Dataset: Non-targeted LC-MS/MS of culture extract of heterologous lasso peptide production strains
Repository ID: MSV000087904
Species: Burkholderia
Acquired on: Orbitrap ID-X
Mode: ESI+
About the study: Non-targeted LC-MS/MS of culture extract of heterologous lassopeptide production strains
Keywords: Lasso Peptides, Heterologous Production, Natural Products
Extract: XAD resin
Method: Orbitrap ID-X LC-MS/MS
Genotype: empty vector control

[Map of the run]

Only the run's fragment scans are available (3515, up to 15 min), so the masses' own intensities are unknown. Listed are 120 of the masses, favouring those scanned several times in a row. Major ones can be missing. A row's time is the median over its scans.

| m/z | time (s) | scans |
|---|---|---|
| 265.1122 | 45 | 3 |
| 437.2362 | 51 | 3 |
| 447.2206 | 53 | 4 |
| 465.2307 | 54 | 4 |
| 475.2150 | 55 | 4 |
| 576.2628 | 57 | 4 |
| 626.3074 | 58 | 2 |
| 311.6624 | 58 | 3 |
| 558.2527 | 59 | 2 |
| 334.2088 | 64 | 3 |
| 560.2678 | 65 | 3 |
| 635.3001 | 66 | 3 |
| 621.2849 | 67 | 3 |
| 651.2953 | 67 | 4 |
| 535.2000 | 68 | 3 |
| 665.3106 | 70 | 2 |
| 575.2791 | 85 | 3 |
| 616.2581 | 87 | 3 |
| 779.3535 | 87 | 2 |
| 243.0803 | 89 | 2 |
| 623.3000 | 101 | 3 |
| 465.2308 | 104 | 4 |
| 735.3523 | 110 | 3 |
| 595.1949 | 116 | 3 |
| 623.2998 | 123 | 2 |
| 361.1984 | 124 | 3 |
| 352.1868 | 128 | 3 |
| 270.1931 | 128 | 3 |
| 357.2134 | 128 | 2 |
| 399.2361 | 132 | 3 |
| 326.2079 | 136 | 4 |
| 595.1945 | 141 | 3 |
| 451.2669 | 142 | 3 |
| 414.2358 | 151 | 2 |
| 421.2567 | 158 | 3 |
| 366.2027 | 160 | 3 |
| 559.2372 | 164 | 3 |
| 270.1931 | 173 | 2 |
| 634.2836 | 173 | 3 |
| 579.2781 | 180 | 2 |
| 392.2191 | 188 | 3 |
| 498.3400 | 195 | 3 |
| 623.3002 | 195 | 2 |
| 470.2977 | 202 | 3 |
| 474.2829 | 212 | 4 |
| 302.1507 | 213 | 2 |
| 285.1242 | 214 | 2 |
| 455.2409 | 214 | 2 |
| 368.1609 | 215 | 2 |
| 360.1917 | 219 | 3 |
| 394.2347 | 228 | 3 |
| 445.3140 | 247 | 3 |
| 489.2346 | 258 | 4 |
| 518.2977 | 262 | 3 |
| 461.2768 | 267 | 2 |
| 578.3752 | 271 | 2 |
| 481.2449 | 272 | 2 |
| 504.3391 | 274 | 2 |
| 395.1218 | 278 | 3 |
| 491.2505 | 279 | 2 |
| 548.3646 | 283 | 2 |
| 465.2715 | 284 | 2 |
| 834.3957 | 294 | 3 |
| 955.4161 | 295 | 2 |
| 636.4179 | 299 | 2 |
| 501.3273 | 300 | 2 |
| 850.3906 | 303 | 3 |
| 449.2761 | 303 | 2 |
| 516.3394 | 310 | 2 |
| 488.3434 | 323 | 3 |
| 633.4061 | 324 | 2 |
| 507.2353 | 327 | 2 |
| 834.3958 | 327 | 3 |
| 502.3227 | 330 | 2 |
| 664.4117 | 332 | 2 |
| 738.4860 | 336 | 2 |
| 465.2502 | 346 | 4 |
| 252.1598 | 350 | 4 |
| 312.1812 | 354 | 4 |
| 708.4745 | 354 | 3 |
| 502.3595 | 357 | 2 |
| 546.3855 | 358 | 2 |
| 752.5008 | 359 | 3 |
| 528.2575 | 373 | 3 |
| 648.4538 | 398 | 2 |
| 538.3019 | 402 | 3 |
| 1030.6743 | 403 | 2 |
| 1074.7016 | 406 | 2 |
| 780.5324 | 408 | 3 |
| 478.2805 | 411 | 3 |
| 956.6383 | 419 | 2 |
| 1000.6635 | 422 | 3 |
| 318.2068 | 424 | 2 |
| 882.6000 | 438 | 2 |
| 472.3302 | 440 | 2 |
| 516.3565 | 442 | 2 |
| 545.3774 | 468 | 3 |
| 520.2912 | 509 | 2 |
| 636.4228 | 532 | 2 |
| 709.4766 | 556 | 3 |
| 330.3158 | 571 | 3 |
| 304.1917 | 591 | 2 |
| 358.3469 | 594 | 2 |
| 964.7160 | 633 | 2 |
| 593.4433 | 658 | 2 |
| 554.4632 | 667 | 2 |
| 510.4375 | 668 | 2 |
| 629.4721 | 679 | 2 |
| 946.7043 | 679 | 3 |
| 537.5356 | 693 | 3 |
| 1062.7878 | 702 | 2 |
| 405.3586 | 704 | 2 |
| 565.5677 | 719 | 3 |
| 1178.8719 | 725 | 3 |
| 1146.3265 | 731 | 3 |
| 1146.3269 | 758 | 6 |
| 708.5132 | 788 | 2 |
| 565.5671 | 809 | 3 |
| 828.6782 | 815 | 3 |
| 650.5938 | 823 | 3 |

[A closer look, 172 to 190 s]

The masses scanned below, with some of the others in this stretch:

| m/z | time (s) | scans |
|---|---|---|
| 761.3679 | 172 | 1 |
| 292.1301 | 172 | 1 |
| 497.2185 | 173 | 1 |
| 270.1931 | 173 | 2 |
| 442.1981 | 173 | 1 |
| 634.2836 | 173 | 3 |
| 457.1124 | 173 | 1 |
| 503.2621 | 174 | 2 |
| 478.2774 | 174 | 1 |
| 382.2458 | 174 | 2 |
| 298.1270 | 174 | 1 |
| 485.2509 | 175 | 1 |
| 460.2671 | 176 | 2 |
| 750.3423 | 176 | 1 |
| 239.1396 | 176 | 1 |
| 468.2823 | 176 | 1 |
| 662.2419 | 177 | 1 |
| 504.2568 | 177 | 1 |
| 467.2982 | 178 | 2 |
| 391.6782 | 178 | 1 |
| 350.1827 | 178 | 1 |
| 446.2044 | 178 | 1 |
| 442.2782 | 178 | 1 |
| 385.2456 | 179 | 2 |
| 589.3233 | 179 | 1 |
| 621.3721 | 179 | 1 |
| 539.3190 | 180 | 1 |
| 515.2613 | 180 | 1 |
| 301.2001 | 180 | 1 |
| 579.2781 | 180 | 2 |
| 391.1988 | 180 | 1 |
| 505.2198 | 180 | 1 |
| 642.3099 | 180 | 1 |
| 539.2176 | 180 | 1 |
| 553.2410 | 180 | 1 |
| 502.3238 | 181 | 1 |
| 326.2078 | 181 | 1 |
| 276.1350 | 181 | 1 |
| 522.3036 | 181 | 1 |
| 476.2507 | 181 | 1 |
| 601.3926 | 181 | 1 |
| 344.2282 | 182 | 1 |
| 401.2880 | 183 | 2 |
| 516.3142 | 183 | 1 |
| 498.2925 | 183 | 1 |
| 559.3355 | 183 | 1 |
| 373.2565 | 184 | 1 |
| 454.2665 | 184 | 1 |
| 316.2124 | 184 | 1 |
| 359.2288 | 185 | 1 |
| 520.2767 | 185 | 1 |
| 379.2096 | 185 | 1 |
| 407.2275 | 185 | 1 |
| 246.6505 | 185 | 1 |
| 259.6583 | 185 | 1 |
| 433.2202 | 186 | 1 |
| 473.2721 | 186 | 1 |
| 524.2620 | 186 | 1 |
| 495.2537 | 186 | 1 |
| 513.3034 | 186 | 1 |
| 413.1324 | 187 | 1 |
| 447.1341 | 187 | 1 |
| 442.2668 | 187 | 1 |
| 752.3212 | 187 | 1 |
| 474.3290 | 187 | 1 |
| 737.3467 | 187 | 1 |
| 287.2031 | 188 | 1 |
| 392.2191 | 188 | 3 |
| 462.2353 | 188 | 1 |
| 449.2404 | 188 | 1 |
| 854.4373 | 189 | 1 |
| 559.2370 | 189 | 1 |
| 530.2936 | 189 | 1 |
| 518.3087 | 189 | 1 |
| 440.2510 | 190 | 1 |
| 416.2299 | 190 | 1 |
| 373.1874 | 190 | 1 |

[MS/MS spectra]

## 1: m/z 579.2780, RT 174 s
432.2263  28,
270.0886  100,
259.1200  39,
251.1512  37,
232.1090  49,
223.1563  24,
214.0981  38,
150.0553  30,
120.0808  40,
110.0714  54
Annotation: By mass alone: 120.0808 C8H10N+, 110.0714 C5H8N3+. Commonly read as 120.0808 (phenylalanine immonium), 110.0714 (histidine immonium), though other structures fit. Candidate ion formulas, none certain: C26H39N6O9+ 0.12. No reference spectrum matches.

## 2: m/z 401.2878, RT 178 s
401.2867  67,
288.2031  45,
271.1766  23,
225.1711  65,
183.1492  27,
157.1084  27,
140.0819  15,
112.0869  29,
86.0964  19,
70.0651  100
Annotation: Tentatively Arg-Ile-Ile, CCC(C)C(NC(=O)C(NC(=O)C(N)CCCN=C(N)N)C(C)CC)C(=O)O or a related isomer (C18H36N6O4, [M+H]+). Confidence 0.52.
Peak assignments: 401.2867: C18H37N6O4+ (precursor); 288.2031: C12H26N5O3+ loss of C6H11NO; 271.1766: C12H23N4O3+ loss of C6H14N2O; 225.1711: C11H21N4O+ loss of C7H16N2O3; 183.1492: C10H19N2O+; 157.1084: C6H13N4O+; 140.0819: C6H10N3O+; 112.0869: C5H10N3+; 86.0964: C5H12N+; 70.0651: C4H8N+
Chance of each structure for C18H36N6O4 [M+H]+: Arg-Ile-Ile, CCC(C)C(NC(=O)C(NC(=O)C(N)CCCN=C(N)N)C(C)CC)C(=O)O, p=0.10; Arg-Leu-Leu, CC(C)CC(NC(=O)C(CC(C)C)NC(=O)C(N)CCCN=C(N)N)C(=O)O, p=0.05; Arg-Leu-Ile, CCC(C)C(NC(=O)C(CC(C)C)NC(=O)C(N)CCCN=C(N)N)C(=O)O, p=0.04; none of these, p=0.81

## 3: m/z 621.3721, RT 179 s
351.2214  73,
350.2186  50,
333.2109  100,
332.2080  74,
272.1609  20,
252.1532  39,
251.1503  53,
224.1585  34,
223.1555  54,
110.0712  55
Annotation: By mass alone: 110.0712 C5H8N3+. Commonly read as 110.0712 (histidine immonium), though other structures fit. Formula: undetermined. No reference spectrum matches.

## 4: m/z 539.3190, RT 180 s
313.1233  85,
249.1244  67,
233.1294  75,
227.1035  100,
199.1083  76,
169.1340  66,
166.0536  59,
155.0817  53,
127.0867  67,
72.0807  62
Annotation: Ion formula probably C25H43N6O7+. Another ion of the same compound would help confirm this. Confidence 0.61.
Peak assignments: 249.1244: C13H17N2O3+; 233.1294: C13H17N2O2+; 199.1083: C9H15N2O3+; 169.1340: C9H17N2O+; 166.0536: C11H6N2+•; 155.0817: C7H11N2O2+; 127.0867: C6H11N2O+; 72.0807: C4H10N+

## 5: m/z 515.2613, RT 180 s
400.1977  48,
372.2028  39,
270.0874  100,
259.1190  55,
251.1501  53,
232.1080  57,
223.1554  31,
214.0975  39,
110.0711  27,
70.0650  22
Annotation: By mass alone: 110.0711 C5H8N3+, 70.0650 C4H8N+. Commonly read as 110.0711 (histidine immonium), 70.0650 (proline immonium), though other structures fit. Formula: undetermined. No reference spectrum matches.

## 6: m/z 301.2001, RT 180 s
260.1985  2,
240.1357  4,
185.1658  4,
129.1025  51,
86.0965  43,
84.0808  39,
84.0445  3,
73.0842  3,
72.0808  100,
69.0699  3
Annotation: By mass alone: 129.1025 C6H13N2O+, 86.0965 C5H12N+, 84.0808 C5H10N+, 72.0808 C4H10N+. Commonly read as 86.0965 (leucine or isoleucine immonium), 84.0808 (lysine or pipecolate immonium), though other structures fit. Formula: undetermined. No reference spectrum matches.

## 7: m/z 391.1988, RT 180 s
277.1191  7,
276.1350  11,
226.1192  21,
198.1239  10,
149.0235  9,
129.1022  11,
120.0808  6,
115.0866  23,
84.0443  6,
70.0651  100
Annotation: [M+H]+ of C19H26N4O5; probably Pro-Gln-Phe, NC(=O)CCC(NC(=O)C1CCCN1)C(=O)NC(Cc1ccccc1)C(=O)O or a near isomer. Confidence 0.76.
Peak assignments: 277.1191: C14H17N2O4+ loss of C5H10N2O; 276.1350: C14H18N3O3+ loss of C5H9NO2; 226.1192: C10H16N3O3+ loss of C9H11NO2; 198.1239: C9H16N3O2+ loss of C10H11NO3; 149.0235: C8H5O3+; 129.1022: C6H13N2O+; 120.0808: C8H10N+; 115.0866: C5H11N2O+; 84.0443: C4H6NO+; 70.0651: C4H8N+

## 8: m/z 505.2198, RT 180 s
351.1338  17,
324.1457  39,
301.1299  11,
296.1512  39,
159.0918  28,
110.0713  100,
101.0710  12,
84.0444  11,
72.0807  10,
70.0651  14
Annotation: [M+H]+ of C26H28N6O5; probably NC(Cc1cnc[nH]1)C(=O)NC(Cc1c[nH]c2ccccc12)C(=O)NC(Cc1ccc(O)cc1)C(=O)O or a near isomer. Confidence 0.71.
Peak assignments: 351.1338: C20H19N2O4+ loss of C6H10N4O; 324.1457: C17H18N5O2+ loss of C9H11NO3; 301.1299: C15H17N4O3+; 296.1512: C16H18N5O+; 159.0918: C10H11N2+; 110.0713: C5H8N3+; 101.0710: C4H9N2O+; 84.0444: C4H6NO+; 72.0807: C4H10N+; 70.0651: C4H8N+

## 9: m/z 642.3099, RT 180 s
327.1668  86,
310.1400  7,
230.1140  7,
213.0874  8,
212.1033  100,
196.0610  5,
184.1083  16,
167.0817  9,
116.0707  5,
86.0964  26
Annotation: Ion formula C27H44N7O11+; adduct and structure open. Confidence 0.99.
Peak assignments: 327.1668: C14H23N4O5+; 310.1400: C14H20N3O5+; 213.0874: C9H13N2O4+; 212.1033: C9H14N3O3+; 184.1083: C8H14N3O2+; 167.0817: C8H11N2O2+; 116.0707: C5H10NO2+; 86.0964: C5H12N+

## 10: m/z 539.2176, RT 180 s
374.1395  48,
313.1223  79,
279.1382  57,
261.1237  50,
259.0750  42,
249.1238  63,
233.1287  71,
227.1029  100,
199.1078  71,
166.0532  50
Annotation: Ion formula probably C24H35N4O8S+. Confidence 0.59.
Peak assignments: 261.1237: C14H17N2O3+; 249.1238: C13H17N2O3+; 233.1287: C13H17N2O2+; 227.1029: C10H15N2O4+; 199.1078: C9H15N2O3+; 166.0532: C5H12NO3S+
Chance of each structure for C24H34N4O8S [M+H]+: CS(=O)CCC(NC(=O)C(CCC(=O)O)NC(=O)C1CCCN1)C(=O)NC(Cc1ccccc1)C(=O)O (in silico), p=0.11; none of these, p=0.89

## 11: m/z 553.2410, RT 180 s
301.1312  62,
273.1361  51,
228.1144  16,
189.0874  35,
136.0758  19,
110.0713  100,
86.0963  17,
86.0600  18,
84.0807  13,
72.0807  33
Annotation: Likely formula C27H32N6O7 ([M+H]+, ion C27H33N6O7+). Confidence 0.73.
Peak assignments: 301.1312: C17H19NO4+•; 273.1361: C16H19NO3+•; 228.1144: C15H16O2+•; 189.0874: C7H13N2O4+; 136.0758: C8H10NO+; 110.0713: C5H8N3+; 86.0963: C5H12N+; 86.0600: C4H8NO+; 84.0807: C5H10N+; 72.0807: C4H10N+

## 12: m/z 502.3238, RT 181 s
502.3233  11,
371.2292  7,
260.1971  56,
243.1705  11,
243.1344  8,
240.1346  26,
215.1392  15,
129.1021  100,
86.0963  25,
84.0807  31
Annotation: Likely formula C23H43N5O7 ([M+H]+, ion C23H44N5O7+). Confidence 0.95.
Peak assignments: 502.3233: C23H44N5O7+ (precursor); 371.2292: C17H31N4O5+ loss of C6H13NO2; 260.1971: C12H26N3O3+; 243.1705: C12H23N2O3+; 243.1344: C11H19N2O4+; 240.1346: C11H18N3O3+; 215.1392: C10H19N2O3+; 129.1021: C6H13N2O+; 86.0963: C5H12N+; 84.0807: C5H10N+

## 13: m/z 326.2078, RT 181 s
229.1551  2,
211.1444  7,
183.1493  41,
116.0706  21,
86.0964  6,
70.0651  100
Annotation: Likely formula C16H27N3O4 ([M+H]+, ion C16H28N3O4+). Confidence 0.98.
Peak assignments: 211.1444: C11H19N2O2+ loss of C5H9NO2; 183.1493: C10H19N2O+ loss of C6H9NO3; 116.0706: C5H10NO2+; 86.0964: C5H12N+; 70.0651: C4H8N+
Chance of each structure for C16H27N3O4 [M+H]+: Pro-Ile-Pro, CCC(C)C(NC(=O)C1CCCN1)C(=O)N1CCCC1C(=O)O, p=0.15; Ile-Pro-Pro, CCC(C)C(N)C(=O)N1CCCC1C(=O)N1CCCC1C(=O)O, p=0.08; Pro-Leu-Pro, CC(C)CC(NC(=O)C1CCCN1)C(=O)N1CCCC1C(=O)O, p=0.07; none of these, p=0.70

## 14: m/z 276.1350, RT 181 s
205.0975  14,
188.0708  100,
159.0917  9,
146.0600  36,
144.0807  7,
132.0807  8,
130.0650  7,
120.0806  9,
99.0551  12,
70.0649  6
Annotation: [M+H]+ of C14H17N3O3; probably Alanyl-tryptophan, CC(N)C(=O)NC(Cc1c[nH]c2ccccc12)C(=O)O or a near isomer. Confidence 0.72.
Peak assignments: 205.0975: C11H13N2O2+ loss of C3H5NO; 188.0708: C11H10NO2+ loss of C3H8N2O; 159.0917: C10H11N2+ loss of C4H7NO3; 146.0600: C9H8NO+ loss of C5H10N2O2; 144.0807: C10H10N+ loss of C4H8N2O3; 132.0807: C9H10N+ loss of C5H8N2O3; 130.0650: C9H8N+ loss of C5H10N2O3; 120.0806: C8H10N+ loss of C6H8N2O3; 99.0551: C4H7N2O+ loss of C10H11NO2; 70.0649: C4H8N+

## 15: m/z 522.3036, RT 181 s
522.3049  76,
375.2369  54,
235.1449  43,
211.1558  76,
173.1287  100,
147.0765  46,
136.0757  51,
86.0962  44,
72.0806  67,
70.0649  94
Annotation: By mass alone: 173.1287 C8H17N2O2+, 147.0765 C5H11N2O3+, 136.0757 C8H10NO+, 86.0962 C5H12N+, 72.0806 C4H10N+, 70.0649 C4H8N+. Commonly read as 136.0757 (tyrosine immonium), 86.0962 (leucine or isoleucine immonium), 70.0649 (proline immonium), though other structures fit. Formula: undetermined. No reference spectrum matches.

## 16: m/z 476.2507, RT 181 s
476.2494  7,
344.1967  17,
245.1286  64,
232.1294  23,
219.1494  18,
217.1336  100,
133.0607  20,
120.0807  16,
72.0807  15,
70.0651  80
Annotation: Likely formula C23H33N5O6 ([M+H]+, ion C23H34N5O6+). Confidence 1.00.
Peak assignments: 476.2494: C23H34N5O6+ (precursor); 344.1967: C19H26N3O3+ loss of C4H8N2O3; 245.1286: C14H17N2O2+; 232.1294: C9H18N3O4+; 219.1494: C13H19N2O+; 217.1336: C13H17N2O+; 133.0607: C4H9N2O3+; 120.0807: C8H10N+; 72.0807: C4H10N+; 70.0651: C4H8N+
Chance of each structure for C23H33N5O6 [M+H]+: CC(C)C(NC(=O)C(Cc1ccccc1)NC(=O)C1CCCN1)C(=O)NC(CC(N)=O)C(=O)O (in silico), p=0.24; none of these, p=0.76

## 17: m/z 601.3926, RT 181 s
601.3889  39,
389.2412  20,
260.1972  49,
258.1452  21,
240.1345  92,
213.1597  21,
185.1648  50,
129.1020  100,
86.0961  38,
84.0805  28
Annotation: Ion formula probably C28H53N6O8+. Confidence 0.50.
Peak assignments: 601.3889: C28H53N6O8+ (precursor); 260.1972: C12H26N3O3+; 258.1452: C11H20N3O4+; 240.1345: C11H18N3O3+; 213.1597: C11H21N2O2+; 185.1648: C10H21N2O+; 129.1020: C6H13N2O+; 86.0961: C5H12N+; 84.0805: C5H10N+

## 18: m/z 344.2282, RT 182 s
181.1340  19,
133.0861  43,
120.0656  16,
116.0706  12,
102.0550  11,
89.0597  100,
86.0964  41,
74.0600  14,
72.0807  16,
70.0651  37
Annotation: Ion formula probably C14H34NO8+. Confidence 0.57.
Peak assignments: 89.0597: C4H9O2+

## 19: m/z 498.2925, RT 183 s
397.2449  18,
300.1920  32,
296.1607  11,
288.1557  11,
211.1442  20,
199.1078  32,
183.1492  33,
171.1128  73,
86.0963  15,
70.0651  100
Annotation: Likely formula C23H39N5O7 ([M+H]+, ion C23H40N5O7+). Confidence 0.77.
Peak assignments: 397.2449: C19H33N4O5+ loss of C4H7NO2; 300.1920: C14H26N3O4+ loss of C9H14N2O3; 296.1607: C14H22N3O4+; 288.1557: C12H22N3O5+; 211.1442: C11H19N2O2+; 199.1078: C9H15N2O3+; 183.1492: C10H19N2O+; 171.1128: C8H15N2O2+; 86.0963: C5H12N+; 70.0651: C4H8N+

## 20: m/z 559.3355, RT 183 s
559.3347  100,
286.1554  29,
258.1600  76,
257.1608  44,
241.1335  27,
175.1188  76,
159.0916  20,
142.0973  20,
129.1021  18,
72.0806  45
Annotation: Ion formula probably C27H43N8O5+. Confidence 0.57.
Peak assignments: 559.3347: C27H43N8O5+ (precursor); 286.1554: C16H20N3O2+; 258.1600: C15H20N3O+; 257.1608: C11H21N4O3+; 241.1335: C15H17N2O+; 175.1188: C6H15N4O2+; 159.0916: C10H11N2+; 142.0973: C6H12N3O+; 129.1021: C6H13N2O+; 72.0806: C4H10N+
Chance of each structure for C27H42N8O5 [M+H]+: CC(C)C(N)C(=O)NC(Cc1c[nH]c2ccccc12)C(=O)NC(C(=O)NC(CCCNC(=N)N)C(=O)O)C(C)C (in silico), p=0.08; CC(C)C(NC(=O)C(N)Cc1c[nH]c2ccccc12)C(=O)NC(C(=O)NC(CCCNC(=N)N)C(=O)O)C(C)C (in silico), p=0.03; none of these, p=0.89

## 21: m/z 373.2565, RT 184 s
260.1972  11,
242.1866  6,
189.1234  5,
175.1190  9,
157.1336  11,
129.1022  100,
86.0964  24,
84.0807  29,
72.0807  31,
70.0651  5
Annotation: Likely formula C16H32N6O4 ([M+H]+, ion C16H33N6O4+). Confidence 0.71.
Peak assignments: 260.1972: C12H26N3O3+ loss of C4H7N3O; 242.1866: C12H24N3O2+ loss of C4H9N3O2; 189.1234: C8H17N2O3+ loss of C8H16N4O; 175.1190: C6H15N4O2+ loss of C10H18N2O2; 157.1336: C8H17N2O+; 129.1022: C6H13N2O+; 86.0964: C5H12N+; 84.0807: C5H10N+; 72.0807: C4H10N+; 70.0651: C4H8N+

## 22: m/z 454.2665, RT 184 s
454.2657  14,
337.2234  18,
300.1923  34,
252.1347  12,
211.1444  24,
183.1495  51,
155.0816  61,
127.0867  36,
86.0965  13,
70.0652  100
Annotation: Likely formula C21H35N5O6 ([M+H]+, ion C21H36N5O6+). Confidence 1.00.
Peak assignments: 454.2657: C21H36N5O6+ (precursor); 337.2234: C17H29N4O3+ loss of C4H7NO3; 300.1923: C14H26N3O4+ loss of C7H10N2O2; 252.1347: C12H18N3O3+; 211.1444: C11H19N2O2+; 183.1495: C10H19N2O+; 155.0816: C7H11N2O2+; 127.0867: C6H11N2O+; 86.0965: C5H12N+; 70.0652: C4H8N+
Chance of each structure for C21H35N5O6 [M+H]+: CC(C)CC(NC(=O)C1CCCN1C(=O)CNC(=O)C1CCCN1)C(=O)NC(C)C(=O)O (in silico), p=0.08; CCC(C)C(NC(=O)C1CCCN1C(=O)CNC(=O)C1CCCN1)C(=O)NC(C)C(=O)O (in silico), p=0.05; none of these, p=0.87

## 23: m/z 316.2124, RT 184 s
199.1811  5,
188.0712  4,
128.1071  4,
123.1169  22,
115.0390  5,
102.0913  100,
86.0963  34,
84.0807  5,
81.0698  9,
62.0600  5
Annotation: Likely formula C16H29NO5 ([M+H]+, ion C16H30NO5+). Confidence 0.96. Class: Fatty Acyls.
Peak assignments: 128.1071: C7H14NO+ loss of C9H16O4; 123.1169: C9H15+ loss of C7H15NO5; 115.0390: C5H7O3+; 102.0913: C5H12NO+; 86.0963: C5H12N+; 84.0807: C5H10N+; 81.0698: C6H9+; 62.0600: C2H8NO+
Chance of each structure for C16H29NO5 [M+H]+: COC(=O)CCC(=O)OCCN1C(C)(C)CC(O)CC1(C)C, p=0.10; CC1(C)CC(OC(=O)CCCC(=O)O)CC(C)(C)N1CCO (in silico), p=0.04; COC(=O)CCC(=O)OC1CC(C)(C)N(CCO)C(C)(C)C1 (in silico), p=0.04; none of these, p=0.82

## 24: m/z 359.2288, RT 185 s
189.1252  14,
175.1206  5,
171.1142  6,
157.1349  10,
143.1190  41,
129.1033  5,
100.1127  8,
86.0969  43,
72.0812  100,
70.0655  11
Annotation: Likely formula C16H30N4O5 ([M+H]+, ion C16H31N4O5+). Confidence 0.93.
Peak assignments: 189.1252: C11H15N3+•; 129.1033: C6H13N2O+; 100.1127: C6H14N+; 86.0969: C5H12N+; 72.0812: C4H10N+; 70.0655: C4H8N+

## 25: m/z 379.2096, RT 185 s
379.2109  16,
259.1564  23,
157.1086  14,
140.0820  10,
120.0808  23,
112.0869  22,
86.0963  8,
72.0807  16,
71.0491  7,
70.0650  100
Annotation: Tentatively Arg-Phe-Gly, NC(N)=NCCCC(N)C(=O)NC(Cc1ccccc1)C(=O)NCC(=O)O or a related isomer (C17H26N6O4, [M+H]+). Confidence 0.52.
Peak assignments: 379.2109: C17H27N6O4+ (precursor); 259.1564: C14H19N4O+ loss of C3H8N2O3; 157.1086: C6H13N4O+; 140.0820: C6H10N3O+; 120.0808: C8H10N+; 112.0869: C5H10N3+; 86.0963: C5H12N+; 72.0807: C4H10N+; 71.0491: C4H7O+; 70.0650: C4H8N+
Chance of each structure for C17H26N6O4 [M+H]+: Arg-Phe-Gly, NC(N)=NCCCC(N)C(=O)NC(Cc1ccccc1)C(=O)NCC(=O)O, p=0.21; none of these, p=0.79

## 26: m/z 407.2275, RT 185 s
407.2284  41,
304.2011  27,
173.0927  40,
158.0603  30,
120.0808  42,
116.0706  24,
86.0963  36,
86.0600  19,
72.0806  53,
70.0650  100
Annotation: Likely formula C18H32N4O5 ([M+Na]+, ion C18H32N4NaO5+). Confidence 0.86. Class: Polypeptides. Another ion of the same compound would help confirm this.
Peak assignments: 407.2284: C18H32N4NaO5+ (precursor); 173.0927: C7H13N2O3+; 158.0603: C10H8NO+; 120.0808: C8H10N+; 116.0706: C5H10NO2+; 86.0963: C5H12N+; 86.0600: C4H8NO+; 72.0806: C4H10N+; 70.0650: C4H8N+

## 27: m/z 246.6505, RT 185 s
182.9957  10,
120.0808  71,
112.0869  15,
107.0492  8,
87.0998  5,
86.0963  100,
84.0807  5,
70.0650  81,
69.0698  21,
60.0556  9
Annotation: Formula: undetermined. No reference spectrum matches.

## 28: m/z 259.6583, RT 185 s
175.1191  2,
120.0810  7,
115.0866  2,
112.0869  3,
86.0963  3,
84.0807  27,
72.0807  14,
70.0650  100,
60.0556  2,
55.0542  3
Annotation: Formula: undetermined. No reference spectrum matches.

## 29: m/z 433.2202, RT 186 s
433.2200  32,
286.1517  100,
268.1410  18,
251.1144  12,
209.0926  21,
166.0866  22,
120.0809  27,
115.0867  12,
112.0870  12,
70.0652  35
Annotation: Likely formula C20H28N6O5 ([M+H]+, ion C20H29N6O5+). Confidence 0.96.
Peak assignments: 433.2200: C20H29N6O5+ (precursor); 286.1517: C11H20N5O4+ loss of C9H9NO; 268.1410: C11H18N5O3+ loss of C9H11NO2; 251.1144: C11H15N4O3+ loss of C9H14N2O2; 209.0926: C10H13N2O3+; 166.0866: C9H12NO2+; 120.0809: C8H10N+; 115.0867: C5H11N2O+; 112.0870: C5H10N3+; 70.0652: C4H8N+
Chance of each structure: N=C(N)NCCCC(NC(=O)C1CCC(=O)N1)C(=O)NC(Cc1ccccc1)C(=O)O as [M+H]+ (in silico), p=0.14; Glu-Arg-Phe, NC(N)=NCCCC(NC(=O)C(N)CCC(=O)O)C(=O)NC(Cc1ccccc1)C(=O)O as [M+H-H2O]+, p=0.04; none of these, p=0.82

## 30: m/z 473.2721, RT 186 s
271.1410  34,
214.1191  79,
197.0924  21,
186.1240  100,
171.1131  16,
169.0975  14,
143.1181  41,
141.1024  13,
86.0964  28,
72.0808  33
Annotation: Likely formula C20H36N6O7 ([M+H]+, ion C20H37N6O7+). Confidence 0.98.
Peak assignments: 271.1410: C11H19N4O4+; 214.1191: C9H16N3O3+; 197.0924: C9H13N2O3+; 186.1240: C8H16N3O2+; 171.1131: C8H15N2O2+; 169.0975: C8H13N2O2+; 143.1181: C7H15N2O+; 141.1024: C7H13N2O+; 86.0964: C5H12N+; 72.0808: C4H10N+

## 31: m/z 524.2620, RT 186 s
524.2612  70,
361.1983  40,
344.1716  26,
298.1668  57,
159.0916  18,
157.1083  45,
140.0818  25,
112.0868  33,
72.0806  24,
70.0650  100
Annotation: Ion formula probably C26H34N7O5+. Confidence 0.85.
Peak assignments: 524.2612: C26H34N7O5+ (precursor); 361.1983: C17H25N6O3+ loss of C9H9NO2; 344.1716: C17H22N5O3+ loss of C9H12N2O2; 298.1668: C16H20N5O+; 159.0916: C10H11N2+; 157.1083: C6H13N4O+; 140.0818: C6H10N3O+; 112.0868: C5H10N3+; 72.0806: C4H10N+; 70.0650: C4H8N+
Chance of each structure for C26H33N7O5 [M+H]+: NC(N)=NCCCC(N)C(=O)NC(Cc1ccc(O)cc1)C(=O)NC(Cc1c[nH]c2ccccc12)C(=O)O, p=0.18; NC(N)=NCCCC(N)C(=O)NC(Cc1c[nH]c2ccccc12)C(=O)NC(Cc1ccc(O)cc1)C(=O)O, p=0.17; NC(N)=NCCCC(NC(=O)C(N)Cc1c[nH]c2ccccc12)C(=O)NC(Cc1ccc(O)cc1)C(=O)O, p=0.12; none of these, p=0.53

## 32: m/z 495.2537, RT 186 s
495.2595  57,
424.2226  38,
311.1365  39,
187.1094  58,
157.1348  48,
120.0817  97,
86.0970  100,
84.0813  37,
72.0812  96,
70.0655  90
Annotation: Comes out with scan 30, and the two masses fit one molecule, C20H36N6O7, as [M+H]+ there and [M+Na]+ here. Without that clue: By mass alone: 86.0970 C5H12N+, 84.0813 C5H10N+, 72.0812 C4H10N+, 70.0655 C4H8N+. Commonly read as 86.0970 (leucine or isoleucine immonium), 84.0813 (lysine or pipecolate immonium), 70.0655 (proline immonium), though other structures fit. Formula: undetermined. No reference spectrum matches.

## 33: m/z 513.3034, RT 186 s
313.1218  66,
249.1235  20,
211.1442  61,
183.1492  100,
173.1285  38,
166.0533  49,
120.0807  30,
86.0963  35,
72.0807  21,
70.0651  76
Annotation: Ion formula probably C23H41N6O7+. The call may need more than this one scan. Confidence 0.59.
Peak assignments: 249.1235: C13H17N2O3+; 211.1442: C11H19N2O2+; 183.1492: C10H19N2O+; 173.1285: C8H17N2O2+; 166.0533: C11H6N2+•; 120.0807: C8H10N+; 86.0963: C5H12N+; 72.0807: C4H10N+; 70.0651: C4H8N+

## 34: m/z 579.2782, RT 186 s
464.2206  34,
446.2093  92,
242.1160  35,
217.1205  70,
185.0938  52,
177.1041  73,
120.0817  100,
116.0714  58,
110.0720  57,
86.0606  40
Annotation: By mass alone: 86.0606 C4H8NO+. Formula: undetermined. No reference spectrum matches.

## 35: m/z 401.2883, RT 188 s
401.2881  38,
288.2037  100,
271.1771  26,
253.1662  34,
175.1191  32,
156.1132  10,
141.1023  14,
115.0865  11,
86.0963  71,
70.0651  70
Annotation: Tentatively Ile-Arg-Leu, CCC(C)C(N)C(=O)NC(CCCN=C(N)N)C(=O)NC(CC(C)C)C(=O)O or a related isomer (C18H36N6O4, [M+H]+). Confidence 0.52.
Peak assignments: 401.2881: C18H37N6O4+ (precursor); 288.2037: C12H26N5O3+ loss of C6H11NO; 271.1771: C12H23N4O3+ loss of C6H14N2O; 253.1662: C12H21N4O2+ loss of C6H16N2O2; 175.1191: C6H15N4O2+; 156.1132: C7H14N3O+; 141.1023: C7H13N2O+; 115.0865: C5H11N2O+; 86.0963: C5H12N+; 70.0651: C4H8N+

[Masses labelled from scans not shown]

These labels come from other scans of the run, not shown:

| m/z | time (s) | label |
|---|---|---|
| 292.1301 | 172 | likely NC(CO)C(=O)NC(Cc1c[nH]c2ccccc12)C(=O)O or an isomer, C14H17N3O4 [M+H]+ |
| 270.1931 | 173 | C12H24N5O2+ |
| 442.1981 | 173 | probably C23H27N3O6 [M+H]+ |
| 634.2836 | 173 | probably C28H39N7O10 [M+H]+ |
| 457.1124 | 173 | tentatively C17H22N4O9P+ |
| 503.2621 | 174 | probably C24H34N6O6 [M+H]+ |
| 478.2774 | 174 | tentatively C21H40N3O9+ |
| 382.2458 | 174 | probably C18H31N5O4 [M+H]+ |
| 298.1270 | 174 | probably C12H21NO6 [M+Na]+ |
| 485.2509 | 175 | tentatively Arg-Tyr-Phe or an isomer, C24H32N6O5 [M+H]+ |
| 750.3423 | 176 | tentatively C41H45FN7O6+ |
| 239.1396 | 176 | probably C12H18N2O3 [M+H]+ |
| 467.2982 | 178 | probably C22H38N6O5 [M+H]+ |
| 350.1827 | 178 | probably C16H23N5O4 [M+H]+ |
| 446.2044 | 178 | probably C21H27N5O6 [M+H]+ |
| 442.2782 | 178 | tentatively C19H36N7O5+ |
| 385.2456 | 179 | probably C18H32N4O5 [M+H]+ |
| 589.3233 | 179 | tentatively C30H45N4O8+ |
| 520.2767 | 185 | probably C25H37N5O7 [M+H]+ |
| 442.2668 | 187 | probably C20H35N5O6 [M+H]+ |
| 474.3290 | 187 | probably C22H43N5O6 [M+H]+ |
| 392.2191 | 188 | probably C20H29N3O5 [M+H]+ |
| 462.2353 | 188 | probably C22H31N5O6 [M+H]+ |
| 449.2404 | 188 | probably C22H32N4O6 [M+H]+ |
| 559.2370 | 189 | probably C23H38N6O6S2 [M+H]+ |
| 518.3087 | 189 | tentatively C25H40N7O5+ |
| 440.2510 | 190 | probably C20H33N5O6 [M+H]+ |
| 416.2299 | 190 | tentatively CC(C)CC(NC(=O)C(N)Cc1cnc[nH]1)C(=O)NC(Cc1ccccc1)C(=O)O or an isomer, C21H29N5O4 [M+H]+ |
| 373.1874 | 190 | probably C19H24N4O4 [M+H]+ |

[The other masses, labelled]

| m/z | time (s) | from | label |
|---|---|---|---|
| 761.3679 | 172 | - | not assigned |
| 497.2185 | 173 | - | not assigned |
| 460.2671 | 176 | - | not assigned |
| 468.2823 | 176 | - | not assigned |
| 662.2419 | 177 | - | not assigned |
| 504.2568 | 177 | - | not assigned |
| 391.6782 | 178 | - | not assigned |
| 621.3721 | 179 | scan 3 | not assigned |
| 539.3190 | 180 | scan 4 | tentatively C25H43N6O7+ |
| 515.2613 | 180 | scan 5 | not assigned |
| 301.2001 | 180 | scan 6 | not assigned |
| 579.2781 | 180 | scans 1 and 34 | not assigned |
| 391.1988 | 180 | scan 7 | likely Pro-Gln-Phe or an isomer, C19H26N4O5 [M+H]+ |
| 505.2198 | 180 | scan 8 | likely NC(Cc1cnc[nH]1)C(=O)NC(Cc1c[nH]c2ccccc12)C(=O)NC(Cc1ccc(O)cc1)C(=O)O or an isomer, C26H28N6O5 [M+H]+ |
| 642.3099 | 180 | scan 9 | C27H44N7O11+ |
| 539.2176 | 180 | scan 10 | tentatively C24H35N4O8S+ |
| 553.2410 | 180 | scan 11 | probably C27H32N6O7 [M+H]+ |
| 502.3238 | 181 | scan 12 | probably C23H43N5O7 [M+H]+ |
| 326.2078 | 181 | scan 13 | probably C16H27N3O4 [M+H]+ |
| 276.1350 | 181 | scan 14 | likely Alanyl-tryptophan or an isomer, C14H17N3O3 [M+H]+ |
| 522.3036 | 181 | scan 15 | not assigned |
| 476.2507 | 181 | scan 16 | probably C23H33N5O6 [M+H]+ |
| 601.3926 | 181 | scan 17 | tentatively C28H53N6O8+ |
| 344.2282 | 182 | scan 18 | tentatively C14H34NO8+ |
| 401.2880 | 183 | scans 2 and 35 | tentatively Arg-Ile-Ile or an isomer, C18H36N6O4 [M+H]+ |
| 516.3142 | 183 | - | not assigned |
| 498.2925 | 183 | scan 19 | probably C23H39N5O7 [M+H]+ |
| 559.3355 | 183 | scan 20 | tentatively C27H43N8O5+ |
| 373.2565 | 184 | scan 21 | probably C16H32N6O4 [M+H]+ |
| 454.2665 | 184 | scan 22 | probably C21H35N5O6 [M+H]+ |
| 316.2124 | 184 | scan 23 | probably C16H29NO5 [M+H]+ |
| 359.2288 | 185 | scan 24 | probably C16H30N4O5 [M+H]+ |
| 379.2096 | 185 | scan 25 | tentatively Arg-Phe-Gly or an isomer, C17H26N6O4 [M+H]+ |
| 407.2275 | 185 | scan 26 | probably C18H32N4O5 [M+Na]+ |
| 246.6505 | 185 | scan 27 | not assigned |
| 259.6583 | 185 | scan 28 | not assigned |
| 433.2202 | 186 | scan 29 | probably C20H28N6O5 [M+H]+ |
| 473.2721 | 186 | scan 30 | probably C20H36N6O7 [M+H]+ |
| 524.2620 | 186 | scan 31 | tentatively C26H34N7O5+ |
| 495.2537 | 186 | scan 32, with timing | probably [M+Na]+ of the molecule that gives 473.2721 (C20H36N6O7) |
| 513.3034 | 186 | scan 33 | tentatively C23H41N6O7+ |
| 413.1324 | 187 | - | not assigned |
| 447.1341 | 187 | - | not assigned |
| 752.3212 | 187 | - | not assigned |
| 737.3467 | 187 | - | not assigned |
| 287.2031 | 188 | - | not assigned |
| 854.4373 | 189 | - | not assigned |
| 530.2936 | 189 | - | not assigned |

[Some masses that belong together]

- At 186 s, 2 masses probably come from one molecule, C20H36N6O7: 473.2721 [M+H]+ and 495.2537 [M+Na]+.